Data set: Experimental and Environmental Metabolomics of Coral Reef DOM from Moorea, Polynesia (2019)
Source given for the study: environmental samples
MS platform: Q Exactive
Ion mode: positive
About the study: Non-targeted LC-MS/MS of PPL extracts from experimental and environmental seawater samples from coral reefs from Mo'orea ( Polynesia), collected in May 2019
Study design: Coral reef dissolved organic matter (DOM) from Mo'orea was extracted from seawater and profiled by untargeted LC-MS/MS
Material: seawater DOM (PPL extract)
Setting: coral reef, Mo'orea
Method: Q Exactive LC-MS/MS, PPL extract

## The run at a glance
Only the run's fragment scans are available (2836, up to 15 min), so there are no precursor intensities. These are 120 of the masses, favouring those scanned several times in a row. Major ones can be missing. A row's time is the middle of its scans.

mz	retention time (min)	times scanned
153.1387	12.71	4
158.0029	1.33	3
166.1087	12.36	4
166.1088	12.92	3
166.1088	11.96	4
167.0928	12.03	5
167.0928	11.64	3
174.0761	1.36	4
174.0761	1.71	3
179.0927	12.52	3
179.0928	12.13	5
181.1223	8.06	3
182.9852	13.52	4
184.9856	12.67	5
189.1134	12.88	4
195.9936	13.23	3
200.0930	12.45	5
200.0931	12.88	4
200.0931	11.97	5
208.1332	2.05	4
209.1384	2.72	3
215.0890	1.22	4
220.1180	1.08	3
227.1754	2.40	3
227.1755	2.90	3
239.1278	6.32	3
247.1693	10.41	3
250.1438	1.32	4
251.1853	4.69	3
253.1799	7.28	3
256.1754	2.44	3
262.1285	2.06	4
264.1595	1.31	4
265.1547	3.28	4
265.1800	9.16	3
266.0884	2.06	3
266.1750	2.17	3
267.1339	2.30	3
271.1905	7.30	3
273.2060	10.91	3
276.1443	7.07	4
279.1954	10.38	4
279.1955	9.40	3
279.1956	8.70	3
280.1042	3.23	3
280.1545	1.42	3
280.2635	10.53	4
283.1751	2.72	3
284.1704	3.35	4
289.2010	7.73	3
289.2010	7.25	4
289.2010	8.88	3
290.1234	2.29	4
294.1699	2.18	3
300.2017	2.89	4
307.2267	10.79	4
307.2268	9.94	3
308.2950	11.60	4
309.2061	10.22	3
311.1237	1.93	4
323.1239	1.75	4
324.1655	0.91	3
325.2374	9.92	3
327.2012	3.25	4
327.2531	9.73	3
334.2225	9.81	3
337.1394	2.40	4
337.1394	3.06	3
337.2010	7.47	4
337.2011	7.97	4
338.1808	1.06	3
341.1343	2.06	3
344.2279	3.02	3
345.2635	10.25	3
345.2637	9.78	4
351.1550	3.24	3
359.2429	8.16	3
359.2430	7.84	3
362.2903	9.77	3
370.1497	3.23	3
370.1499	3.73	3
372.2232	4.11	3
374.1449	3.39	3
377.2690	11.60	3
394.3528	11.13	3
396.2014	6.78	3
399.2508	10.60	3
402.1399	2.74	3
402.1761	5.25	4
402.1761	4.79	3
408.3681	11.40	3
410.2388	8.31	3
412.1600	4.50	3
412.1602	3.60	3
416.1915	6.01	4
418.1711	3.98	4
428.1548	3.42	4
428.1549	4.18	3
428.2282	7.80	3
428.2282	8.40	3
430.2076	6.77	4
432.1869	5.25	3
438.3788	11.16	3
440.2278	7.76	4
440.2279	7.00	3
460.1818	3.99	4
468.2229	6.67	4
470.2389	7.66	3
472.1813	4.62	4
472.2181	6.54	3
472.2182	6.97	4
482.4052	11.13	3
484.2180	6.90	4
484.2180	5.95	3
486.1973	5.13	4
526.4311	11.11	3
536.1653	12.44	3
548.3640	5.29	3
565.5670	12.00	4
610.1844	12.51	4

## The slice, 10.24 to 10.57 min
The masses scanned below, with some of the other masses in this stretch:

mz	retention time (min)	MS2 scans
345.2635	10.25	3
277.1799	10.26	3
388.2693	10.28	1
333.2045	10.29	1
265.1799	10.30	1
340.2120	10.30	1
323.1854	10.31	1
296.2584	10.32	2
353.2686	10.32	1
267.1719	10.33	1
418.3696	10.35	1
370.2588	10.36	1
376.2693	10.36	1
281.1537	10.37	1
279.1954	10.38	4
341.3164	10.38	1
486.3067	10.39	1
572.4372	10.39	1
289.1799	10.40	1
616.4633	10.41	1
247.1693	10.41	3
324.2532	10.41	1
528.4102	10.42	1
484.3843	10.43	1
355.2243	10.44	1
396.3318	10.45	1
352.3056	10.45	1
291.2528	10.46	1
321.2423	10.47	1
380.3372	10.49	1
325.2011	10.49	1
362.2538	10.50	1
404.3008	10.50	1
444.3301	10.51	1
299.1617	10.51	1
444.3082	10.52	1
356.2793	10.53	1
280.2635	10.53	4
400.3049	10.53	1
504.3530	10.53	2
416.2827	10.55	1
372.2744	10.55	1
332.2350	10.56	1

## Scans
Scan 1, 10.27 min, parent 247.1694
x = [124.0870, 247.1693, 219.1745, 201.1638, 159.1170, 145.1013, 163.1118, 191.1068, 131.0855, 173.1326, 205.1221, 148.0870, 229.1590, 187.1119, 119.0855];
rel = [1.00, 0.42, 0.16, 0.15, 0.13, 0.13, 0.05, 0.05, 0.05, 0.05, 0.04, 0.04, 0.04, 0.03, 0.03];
Composition C16H23O2+; not identified further. This scan alone may not settle the call.

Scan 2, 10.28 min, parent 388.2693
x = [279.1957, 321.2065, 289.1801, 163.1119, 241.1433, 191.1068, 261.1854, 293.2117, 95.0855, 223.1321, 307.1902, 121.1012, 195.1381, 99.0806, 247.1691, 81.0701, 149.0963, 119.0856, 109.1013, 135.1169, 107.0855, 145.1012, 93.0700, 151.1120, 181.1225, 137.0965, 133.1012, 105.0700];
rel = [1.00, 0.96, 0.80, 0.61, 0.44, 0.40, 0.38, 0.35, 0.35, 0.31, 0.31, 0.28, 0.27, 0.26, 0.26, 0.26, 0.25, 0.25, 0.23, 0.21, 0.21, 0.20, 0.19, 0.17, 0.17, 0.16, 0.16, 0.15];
Tentative composition C20H38NO6+. (p = 0.61).
Peak formulas, by exact mass:
  81.0701 C6H9+
  93.0700 C7H9+
  95.0855 C7H11+
  99.0806 C6H11O+
  105.0700 C8H9+
  107.0855 C8H11+
  109.1013 C8H13+
  119.0856 C9H11+
  121.1012 C9H13+
  133.1012 C10H13+
  135.1169 C10H15+
  137.0965 C9H13O+
  145.1012 C11H13+
  149.0963 C10H13O+
  151.1120 C10H15O+
  163.1119 C11H15O+
  181.1225 C11H17O2+
  191.1068 C12H15O2+
  195.1381 C12H19O2+
  241.1433 C13H21O4+
  261.1854 C17H25O2+
  279.1957 C17H27O3+
  289.1801 C18H25O3+
  293.2117 C18H29O3+
  307.1902 C18H27O4+
  321.2065 C19H29O4+

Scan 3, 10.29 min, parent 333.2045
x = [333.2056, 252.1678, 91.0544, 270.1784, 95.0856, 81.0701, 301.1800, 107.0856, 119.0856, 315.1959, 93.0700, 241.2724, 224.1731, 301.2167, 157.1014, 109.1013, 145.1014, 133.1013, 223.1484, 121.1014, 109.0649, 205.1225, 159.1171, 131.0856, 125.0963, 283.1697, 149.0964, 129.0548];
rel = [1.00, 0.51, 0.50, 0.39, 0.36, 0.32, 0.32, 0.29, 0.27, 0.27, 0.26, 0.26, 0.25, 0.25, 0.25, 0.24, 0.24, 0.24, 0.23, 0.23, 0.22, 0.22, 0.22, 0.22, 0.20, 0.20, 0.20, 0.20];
Likely formula C18H30O4 ([M+Na]+, ion C18H30NaO4+). This scan alone may not settle the call. (p = 0.83).
Peak formulas, by exact mass:
  81.0701 C6H9+
  91.0544 C7H7+
  93.0700 C7H9+
  95.0856 C7H11+
  107.0856 C8H11+
  109.0649 C7H9O+
  109.1013 C8H13+
  119.0856 C9H11+
  121.1014 C9H13+
  125.0963 C8H13O+
  129.0548 C6H9O3+
  131.0856 C10H11+
  133.1013 C10H13+
  145.1014 C11H13+
  149.0964 C10H13O+
  157.1014 C12H13+
  159.1171 C12H15+
  205.1225 C13H17O2+
  223.1484 C17H19+
  333.2056 precursor

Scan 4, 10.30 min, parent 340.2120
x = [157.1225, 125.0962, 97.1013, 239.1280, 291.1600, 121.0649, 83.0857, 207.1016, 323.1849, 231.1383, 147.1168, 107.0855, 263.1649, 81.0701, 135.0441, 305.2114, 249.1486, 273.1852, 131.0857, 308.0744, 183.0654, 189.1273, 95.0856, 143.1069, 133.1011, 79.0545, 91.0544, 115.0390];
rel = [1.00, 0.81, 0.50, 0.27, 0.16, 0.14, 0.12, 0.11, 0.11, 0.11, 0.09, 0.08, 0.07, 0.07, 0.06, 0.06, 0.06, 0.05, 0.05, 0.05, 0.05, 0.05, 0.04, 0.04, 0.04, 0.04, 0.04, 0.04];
Composition C18H30NO5+; not identified further. (p = 0.99).
Peak formulas, by exact mass:
  81.0701 C6H9+
  83.0857 C6H11+
  97.1013 C7H13+
  107.0855 C8H11+
  121.0649 C8H9O+
  125.0962 C8H13O+
  131.0857 C10H11+
  135.0441 C8H7O2+
  147.1168 C11H15+
  157.1225 C9H17O2+
  183.0654 C9H11O4+
  189.1273 C13H17O+
  207.1016 C12H15O3+
  231.1383 C15H19O2+
  239.1280 C13H19O4+
  249.1486 C15H21O3+ loss of C3H9NO2
  263.1649 C16H23O3+ loss of C2H7NO2
  291.1600 C17H23O4+
  323.1849 C18H27O5+ loss of NH3

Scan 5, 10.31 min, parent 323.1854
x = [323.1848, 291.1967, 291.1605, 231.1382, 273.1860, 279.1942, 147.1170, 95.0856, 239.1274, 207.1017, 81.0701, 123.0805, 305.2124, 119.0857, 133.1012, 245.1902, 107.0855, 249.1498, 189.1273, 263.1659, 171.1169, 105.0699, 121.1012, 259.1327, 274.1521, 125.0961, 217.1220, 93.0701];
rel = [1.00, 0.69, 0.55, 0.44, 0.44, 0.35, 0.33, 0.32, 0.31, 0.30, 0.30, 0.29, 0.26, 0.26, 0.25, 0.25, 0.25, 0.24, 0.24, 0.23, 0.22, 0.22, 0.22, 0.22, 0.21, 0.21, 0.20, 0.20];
Tentative composition C18H27O5+. This scan alone may not settle the call. (p = 0.71).
Peak formulas, by exact mass:
  81.0701 C6H9+
  93.0701 C7H9+
  95.0856 C7H11+
  105.0699 C8H9+
  107.0855 C8H11+
  119.0857 C9H11+
  121.1012 C9H13+
  123.0805 C8H11O+
  125.0961 C8H13O+
  133.1012 C10H13+
  147.1170 C11H15+
  171.1169 C13H15+
  189.1273 C13H17O+
  207.1017 C12H15O3+
  217.1220 C14H17O2+
  231.1382 C15H19O2+ loss of C3H8O3
  239.1274 C13H19O4+ loss of C5H8O
  245.1902 C17H25O+ loss of CH2O4
  259.1327 C16H19O3+
  323.1848 precursor

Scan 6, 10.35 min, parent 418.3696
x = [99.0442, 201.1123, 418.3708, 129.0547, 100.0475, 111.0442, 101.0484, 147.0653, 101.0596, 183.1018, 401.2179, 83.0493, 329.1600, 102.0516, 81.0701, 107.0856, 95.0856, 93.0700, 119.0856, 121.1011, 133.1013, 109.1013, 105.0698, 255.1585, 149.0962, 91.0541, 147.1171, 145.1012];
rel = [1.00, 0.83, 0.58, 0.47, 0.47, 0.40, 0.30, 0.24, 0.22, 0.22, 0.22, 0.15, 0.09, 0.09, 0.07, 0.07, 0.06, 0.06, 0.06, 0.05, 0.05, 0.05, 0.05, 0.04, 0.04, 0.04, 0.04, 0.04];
Low-mass fragments fit 147.0653 C6H11O4+, 133.1013 C10H13+, 129.0547 C6H9O3+, 121.1011 C9H13+, 119.0856 C9H11+, 111.0442 C6H7O2+, 107.0856 C8H11+, 101.0596 C5H9O2+, 99.0442 C5H7O2+, 95.0856 C7H11+, 93.0700 C7H9+, 83.0493 C5H7O+, 81.0701 C6H9+.

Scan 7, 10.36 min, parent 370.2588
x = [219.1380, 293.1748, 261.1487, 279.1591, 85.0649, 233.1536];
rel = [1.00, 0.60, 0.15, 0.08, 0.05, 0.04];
Likely formula C20H32O5 ([M+NH4]+, ion C20H36NO5+). Much of the strong signal is not assigned to this ion.

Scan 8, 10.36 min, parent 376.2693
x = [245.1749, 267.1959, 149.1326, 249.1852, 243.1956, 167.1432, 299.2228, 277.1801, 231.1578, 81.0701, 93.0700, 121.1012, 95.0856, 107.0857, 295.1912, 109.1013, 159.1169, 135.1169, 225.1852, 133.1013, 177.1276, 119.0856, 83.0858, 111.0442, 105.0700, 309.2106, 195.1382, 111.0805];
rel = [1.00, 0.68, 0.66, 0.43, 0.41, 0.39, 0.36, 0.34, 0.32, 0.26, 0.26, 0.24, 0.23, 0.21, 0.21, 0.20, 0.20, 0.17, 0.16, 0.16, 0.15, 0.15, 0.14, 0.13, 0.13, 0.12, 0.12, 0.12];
Likely formula C19H34O6 ([M+NH4]+, ion C19H38NO6+). (p = 0.83).
Peak formulas, by exact mass:
  81.0701 C6H9+
  83.0858 C6H11+
  93.0700 C7H9+
  95.0856 C7H11+
  105.0700 C8H9+
  107.0857 C8H11+
  109.1013 C8H13+
  111.0442 C6H7O2+
  111.0805 C7H11O+
  119.0856 C9H11+
  121.1012 C9H13+
  133.1013 C10H13+
  135.1169 C10H15+
  149.1326 C11H17+
  159.1169 C12H15+
  167.1432 C11H19O+
  177.1276 C12H17O+
  195.1382 C12H19O2+
  225.1852 C14H25O2+
  243.1956 C14H27O3+
  245.1749 C13H25O4+
  249.1852 C16H25O2+
  267.1959 C16H27O3+
  277.1801 C17H25O3+
  295.1912 C17H27O4+
  299.2228 C17H31O4+ loss of C2H7NO2

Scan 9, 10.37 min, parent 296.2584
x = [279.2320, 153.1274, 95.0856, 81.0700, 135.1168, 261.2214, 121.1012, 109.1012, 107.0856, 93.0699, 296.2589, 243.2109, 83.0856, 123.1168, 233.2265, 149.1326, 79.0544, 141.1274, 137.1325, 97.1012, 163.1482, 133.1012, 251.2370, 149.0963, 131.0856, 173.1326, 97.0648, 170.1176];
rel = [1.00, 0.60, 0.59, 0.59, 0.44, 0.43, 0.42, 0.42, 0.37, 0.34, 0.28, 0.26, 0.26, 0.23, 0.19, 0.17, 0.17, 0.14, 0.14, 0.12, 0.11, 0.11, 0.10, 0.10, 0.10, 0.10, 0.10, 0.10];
Composition C18H34NO2+; not identified further. (p = 1.00).
Peak formulas, by exact mass:
  79.0544 C6H7+
  81.0700 C6H9+
  83.0856 C6H11+
  93.0699 C7H9+
  95.0856 C7H11+
  97.0648 C6H9O+
  97.1012 C7H13+
  107.0856 C8H11+
  109.1012 C8H13+
  121.1012 C9H13+
  123.1168 C9H15+
  131.0856 C10H11+
  133.1012 C10H13+
  135.1168 C10H15+
  137.1325 C10H17+
  141.1274 C9H17O+
  149.0963 C10H13O+
  149.1326 C11H17+
  153.1274 C10H17O+
  163.1482 C12H19+
  170.1176 C9H16NO2+
  233.2265 C17H29+ loss of CH5NO2
  243.2109 C18H27+ loss of 2 H2O + NH3
  251.2370 C17H31O+ loss of CH3NO
  261.2214 C18H29O+ loss of H2O + NH3
  279.2320 C18H31O2+ loss of NH3
  296.2589 precursor

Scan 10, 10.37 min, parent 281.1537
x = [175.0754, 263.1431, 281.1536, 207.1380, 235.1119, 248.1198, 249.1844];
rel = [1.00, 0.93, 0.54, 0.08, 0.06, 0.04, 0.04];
Composition C19H21O2+; not identified further. (p = 1.00).
Peak formulas, by exact mass:
  175.0754 C11H11O2+
  235.1119 C17H15O+ loss of C2H6O
  263.1431 C19H19O+ loss of H2O
  281.1536 precursor

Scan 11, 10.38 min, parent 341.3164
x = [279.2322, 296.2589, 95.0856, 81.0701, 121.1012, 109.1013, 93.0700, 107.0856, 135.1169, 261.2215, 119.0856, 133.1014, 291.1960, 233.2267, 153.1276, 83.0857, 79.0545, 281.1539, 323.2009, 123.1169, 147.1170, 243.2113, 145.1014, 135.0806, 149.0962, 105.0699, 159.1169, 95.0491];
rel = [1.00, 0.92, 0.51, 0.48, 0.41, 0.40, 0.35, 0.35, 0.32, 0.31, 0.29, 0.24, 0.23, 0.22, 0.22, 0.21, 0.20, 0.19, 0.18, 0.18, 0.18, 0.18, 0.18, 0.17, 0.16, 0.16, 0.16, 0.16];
Composition C20H41N2O2+; not identified further. Another ion of the same compound would help confirm this. (p = 0.90).
Peak formulas, by exact mass:
  79.0545 C6H7+
  81.0701 C6H9+
  83.0857 C6H11+
  93.0700 C7H9+
  95.0491 C6H7O+
  95.0856 C7H11+
  105.0699 C8H9+
  107.0856 C8H11+
  109.1013 C8H13+
  119.0856 C9H11+
  121.1012 C9H13+
  123.1169 C9H15+
  133.1014 C10H13+
  135.0806 C9H11O+
  135.1169 C10H15+
  145.1014 C11H13+
  147.1170 C11H15+
  149.0962 C10H13O+
  153.1276 C10H17O+
  159.1169 C12H15+
  233.2267 C17H29+
  296.2589 C18H34NO2+ loss of C2H7N

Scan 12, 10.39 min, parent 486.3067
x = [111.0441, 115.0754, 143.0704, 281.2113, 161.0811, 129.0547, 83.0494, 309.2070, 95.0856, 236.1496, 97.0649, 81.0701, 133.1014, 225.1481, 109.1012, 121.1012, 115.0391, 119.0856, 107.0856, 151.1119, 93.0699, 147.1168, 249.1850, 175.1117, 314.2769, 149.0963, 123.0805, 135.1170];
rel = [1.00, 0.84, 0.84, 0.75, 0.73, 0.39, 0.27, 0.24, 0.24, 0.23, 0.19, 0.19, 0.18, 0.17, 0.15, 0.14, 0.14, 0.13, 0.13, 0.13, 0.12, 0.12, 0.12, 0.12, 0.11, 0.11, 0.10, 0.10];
Tentative composition C25H44NO8+. (p = 0.84).
Peak formulas, by exact mass:
  81.0701 C6H9+
  83.0494 C5H7O+
  93.0699 C7H9+
  95.0856 C7H11+
  97.0649 C6H9O+
  107.0856 C8H11+
  109.1012 C8H13+
  111.0441 C6H7O2+
  115.0391 C5H7O3+
  115.0754 C6H11O2+
  119.0856 C9H11+
  121.1012 C9H13+
  123.0805 C8H11O+
  129.0547 C6H9O3+
  133.1014 C10H13+
  135.1170 C10H15+
  143.0704 C7H11O3+
  147.1168 C11H15+
  149.0963 C10H13O+
  151.1119 C10H15O+
  161.0811 C7H13O4+
  175.1117 C12H15O+
  225.1481 C13H21O3+
  236.1496 C10H22NO5+
  249.1850 C16H25O2+
  281.2113 C17H29O3+
  309.2070 C18H29O4+

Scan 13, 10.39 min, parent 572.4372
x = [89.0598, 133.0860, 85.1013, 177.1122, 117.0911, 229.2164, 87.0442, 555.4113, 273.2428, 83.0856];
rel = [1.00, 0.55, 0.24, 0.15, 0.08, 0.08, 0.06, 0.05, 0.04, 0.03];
Tentatively CCCCCCCCCCOCCOCCOCCOCCOCCOCCOCCOCCOCCO or a related isomer (C28H58O10, [M+NH4]+). (p = 0.52).
Peak formulas, by exact mass:
  85.1013 C6H13+
  87.0442 C4H7O2+
  89.0598 C4H9O2+
  117.0911 C6H13O2+
  133.0860 C6H13O3+
  177.1122 C8H17O4+
  229.2164 C14H29O2+
  273.2428 C16H33O3+
  555.4113 C28H59O10+ loss of NH3

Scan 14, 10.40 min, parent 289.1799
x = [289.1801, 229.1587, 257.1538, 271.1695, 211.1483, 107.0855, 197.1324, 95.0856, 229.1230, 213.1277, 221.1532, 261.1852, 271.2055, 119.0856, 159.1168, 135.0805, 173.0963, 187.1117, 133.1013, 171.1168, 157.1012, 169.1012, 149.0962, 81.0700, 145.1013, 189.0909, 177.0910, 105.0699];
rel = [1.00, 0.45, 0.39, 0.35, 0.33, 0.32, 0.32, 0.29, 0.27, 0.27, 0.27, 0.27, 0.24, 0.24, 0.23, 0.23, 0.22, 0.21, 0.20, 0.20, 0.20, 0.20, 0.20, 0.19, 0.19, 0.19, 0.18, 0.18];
Composition C18H25O3+; not identified further. (p = 1.00).
Peak formulas, by exact mass:
  81.0700 C6H9+
  95.0856 C7H11+
  105.0699 C8H9+
  107.0855 C8H11+
  119.0856 C9H11+
  133.1013 C10H13+
  135.0805 C9H11O+
  145.1013 C11H13+
  149.0962 C10H13O+
  157.1012 C12H13+
  159.1168 C12H15+
  169.1012 C13H13+
  171.1168 C13H15+
  173.0963 C12H13O+
  177.0910 C11H13O2+
  187.1117 C13H15O+
  189.0909 C12H13O2+
  197.1324 C15H17+ loss of C3H8O3
  211.1483 C16H19+ loss of C2H6O3
  213.1277 C15H17O+ loss of C3H8O2
  221.1532 C14H21O2+ loss of C4H4O
  229.1230 C15H17O2+ loss of C3H8O
  229.1587 C16H21O+ loss of C2H4O2
  257.1538 C17H21O2+ loss of CH4O
  261.1852 C17H25O2+ loss of CO
  271.1695 C18H23O2+ loss of H2O
  289.1801 precursor

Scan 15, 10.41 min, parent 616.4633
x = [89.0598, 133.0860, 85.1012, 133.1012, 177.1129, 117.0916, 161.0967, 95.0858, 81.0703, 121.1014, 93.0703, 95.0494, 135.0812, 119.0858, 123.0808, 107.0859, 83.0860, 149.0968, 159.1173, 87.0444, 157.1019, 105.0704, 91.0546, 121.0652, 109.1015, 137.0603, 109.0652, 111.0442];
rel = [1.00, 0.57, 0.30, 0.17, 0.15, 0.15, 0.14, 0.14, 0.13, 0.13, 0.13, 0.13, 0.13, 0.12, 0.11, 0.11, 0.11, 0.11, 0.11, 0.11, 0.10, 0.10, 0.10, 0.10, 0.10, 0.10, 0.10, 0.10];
Tentatively CCCCCCCCCCOCCOCCOCCOCCOCCOCCOCCOCCOCCOCCO or a related isomer (C30H62O11, [M+NH4]+). (p = 0.50).
Peak formulas, by exact mass:
  81.0703 C6H9+
  83.0860 C6H11+
  85.1012 C6H13+
  87.0444 C4H7O2+
  89.0598 C4H9O2+
  91.0546 C7H7+
  93.0703 C7H9+
  95.0494 C6H7O+
  95.0858 C7H11+
  105.0704 C8H9+
  107.0859 C8H11+
  109.0652 C7H9O+
  109.1015 C8H13+
  111.0442 C6H7O2+
  117.0916 C6H13O2+
  119.0858 C9H11+
  121.0652 C8H9O+
  121.1014 C9H13+
  123.0808 C8H11O+
  133.0860 C6H13O3+
  133.1012 C10H13+
  135.0812 C9H11O+
  137.0603 C8H9O2+
  149.0968 C10H13O+
  157.1019 C12H13+
  159.1173 C12H15+
  161.0967 C11H13O+
  177.1129 C8H17O4+
Structure candidates for C30H62O11 [M+NH4]+, most likely first:
  CCCCCCCCCCOCCOCCOCCOCCOCCOCCOCCOCCOCCOCCO, p=0.35
  none of these, p=0.65

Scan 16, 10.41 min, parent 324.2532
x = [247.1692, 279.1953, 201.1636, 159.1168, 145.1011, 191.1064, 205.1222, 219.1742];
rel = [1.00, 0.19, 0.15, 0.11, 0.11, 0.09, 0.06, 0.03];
Likely formula C19H30O3 ([M+NH4]+, ion C19H34NO3+). (p = 0.88).
Peak formulas, by exact mass:
  145.1011 C11H13+
  159.1168 C12H15+
  247.1692 C16H23O2+
  279.1953 C17H27O3+ loss of C2H7N

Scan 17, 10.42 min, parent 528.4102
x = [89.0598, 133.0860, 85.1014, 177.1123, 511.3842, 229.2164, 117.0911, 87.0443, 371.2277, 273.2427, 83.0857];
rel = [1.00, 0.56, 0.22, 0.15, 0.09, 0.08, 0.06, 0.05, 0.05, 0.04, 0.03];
Tentatively CCCCCCCCCCOCCOCCOCCOCCOCCOCCOCCOCCO or a related isomer (C26H54O9, [M+NH4]+). (p = 0.70).
Peak formulas, by exact mass:
  85.1014 C6H13+
  87.0443 C4H7O2+
  89.0598 C4H9O2+
  117.0911 C6H13O2+
  133.0860 C6H13O3+
  177.1123 C8H17O4+
  229.2164 C14H29O2+
  273.2427 C16H33O3+
  371.2277 C16H35O9+
  511.3842 C26H55O9+ loss of NH3

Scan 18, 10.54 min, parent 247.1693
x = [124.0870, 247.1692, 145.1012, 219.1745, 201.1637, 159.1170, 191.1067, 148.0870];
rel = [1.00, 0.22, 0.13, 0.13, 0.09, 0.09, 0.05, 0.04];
Composition C16H23O2+; not identified further. This scan alone may not settle the call.

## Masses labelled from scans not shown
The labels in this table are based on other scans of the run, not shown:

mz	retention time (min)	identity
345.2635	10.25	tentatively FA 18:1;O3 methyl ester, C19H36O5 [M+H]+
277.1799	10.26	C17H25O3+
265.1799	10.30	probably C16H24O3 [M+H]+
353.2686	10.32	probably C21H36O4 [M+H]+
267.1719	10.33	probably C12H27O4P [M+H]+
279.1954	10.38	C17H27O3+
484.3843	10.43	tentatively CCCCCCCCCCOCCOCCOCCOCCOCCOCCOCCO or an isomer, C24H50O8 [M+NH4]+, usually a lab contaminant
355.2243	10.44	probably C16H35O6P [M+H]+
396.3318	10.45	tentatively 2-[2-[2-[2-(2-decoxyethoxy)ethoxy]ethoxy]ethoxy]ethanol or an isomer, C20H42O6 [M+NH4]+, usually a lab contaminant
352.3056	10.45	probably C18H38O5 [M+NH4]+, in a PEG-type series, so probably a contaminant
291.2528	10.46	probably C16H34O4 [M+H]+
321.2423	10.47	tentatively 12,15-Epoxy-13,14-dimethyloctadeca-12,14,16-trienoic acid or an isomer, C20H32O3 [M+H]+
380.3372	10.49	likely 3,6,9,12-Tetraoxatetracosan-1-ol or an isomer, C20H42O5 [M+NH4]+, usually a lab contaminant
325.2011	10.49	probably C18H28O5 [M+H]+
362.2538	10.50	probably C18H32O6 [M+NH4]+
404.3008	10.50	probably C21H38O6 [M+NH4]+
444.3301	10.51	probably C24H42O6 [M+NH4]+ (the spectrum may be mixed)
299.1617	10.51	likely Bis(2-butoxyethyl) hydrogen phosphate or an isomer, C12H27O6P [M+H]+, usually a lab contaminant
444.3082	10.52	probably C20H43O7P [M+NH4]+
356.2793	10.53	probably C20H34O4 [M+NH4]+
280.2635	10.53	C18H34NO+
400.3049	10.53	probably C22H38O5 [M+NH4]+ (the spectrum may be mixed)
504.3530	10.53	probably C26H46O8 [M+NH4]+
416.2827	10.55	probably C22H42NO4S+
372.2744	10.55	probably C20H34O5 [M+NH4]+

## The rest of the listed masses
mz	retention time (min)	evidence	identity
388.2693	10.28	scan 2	tentatively C20H38NO6+
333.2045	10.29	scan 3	probably C18H30O4 [M+Na]+
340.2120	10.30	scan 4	C18H30NO5+
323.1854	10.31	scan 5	tentatively C18H27O5+
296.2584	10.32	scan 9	C18H34NO2+
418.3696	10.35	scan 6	not assigned
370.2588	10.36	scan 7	probably C20H32O5 [M+NH4]+ (the spectrum may be mixed)
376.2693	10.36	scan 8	probably C19H34O6 [M+NH4]+
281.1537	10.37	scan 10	C19H21O2+
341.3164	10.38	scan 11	probably C20H41N2O2+
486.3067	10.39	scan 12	tentatively C25H44NO8+
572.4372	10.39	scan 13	tentatively CCCCCCCCCCOCCOCCOCCOCCOCCOCCOCCOCCOCCO or an isomer, C28H58O10 [M+NH4]+, usually a lab contaminant
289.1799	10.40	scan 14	C18H25O3+
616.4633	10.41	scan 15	tentatively CCCCCCCCCCOCCOCCOCCOCCOCCOCCOCCOCCOCCOCCO or an isomer, C30H62O11 [M+NH4]+, usually a lab contaminant
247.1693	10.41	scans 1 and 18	probably C16H23O2+
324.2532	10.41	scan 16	probably C19H30O3 [M+NH4]+
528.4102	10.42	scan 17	tentatively CCCCCCCCCCOCCOCCOCCOCCOCCOCCOCCOCCO or an isomer, C26H54O9 [M+NH4]+, usually a lab contaminant
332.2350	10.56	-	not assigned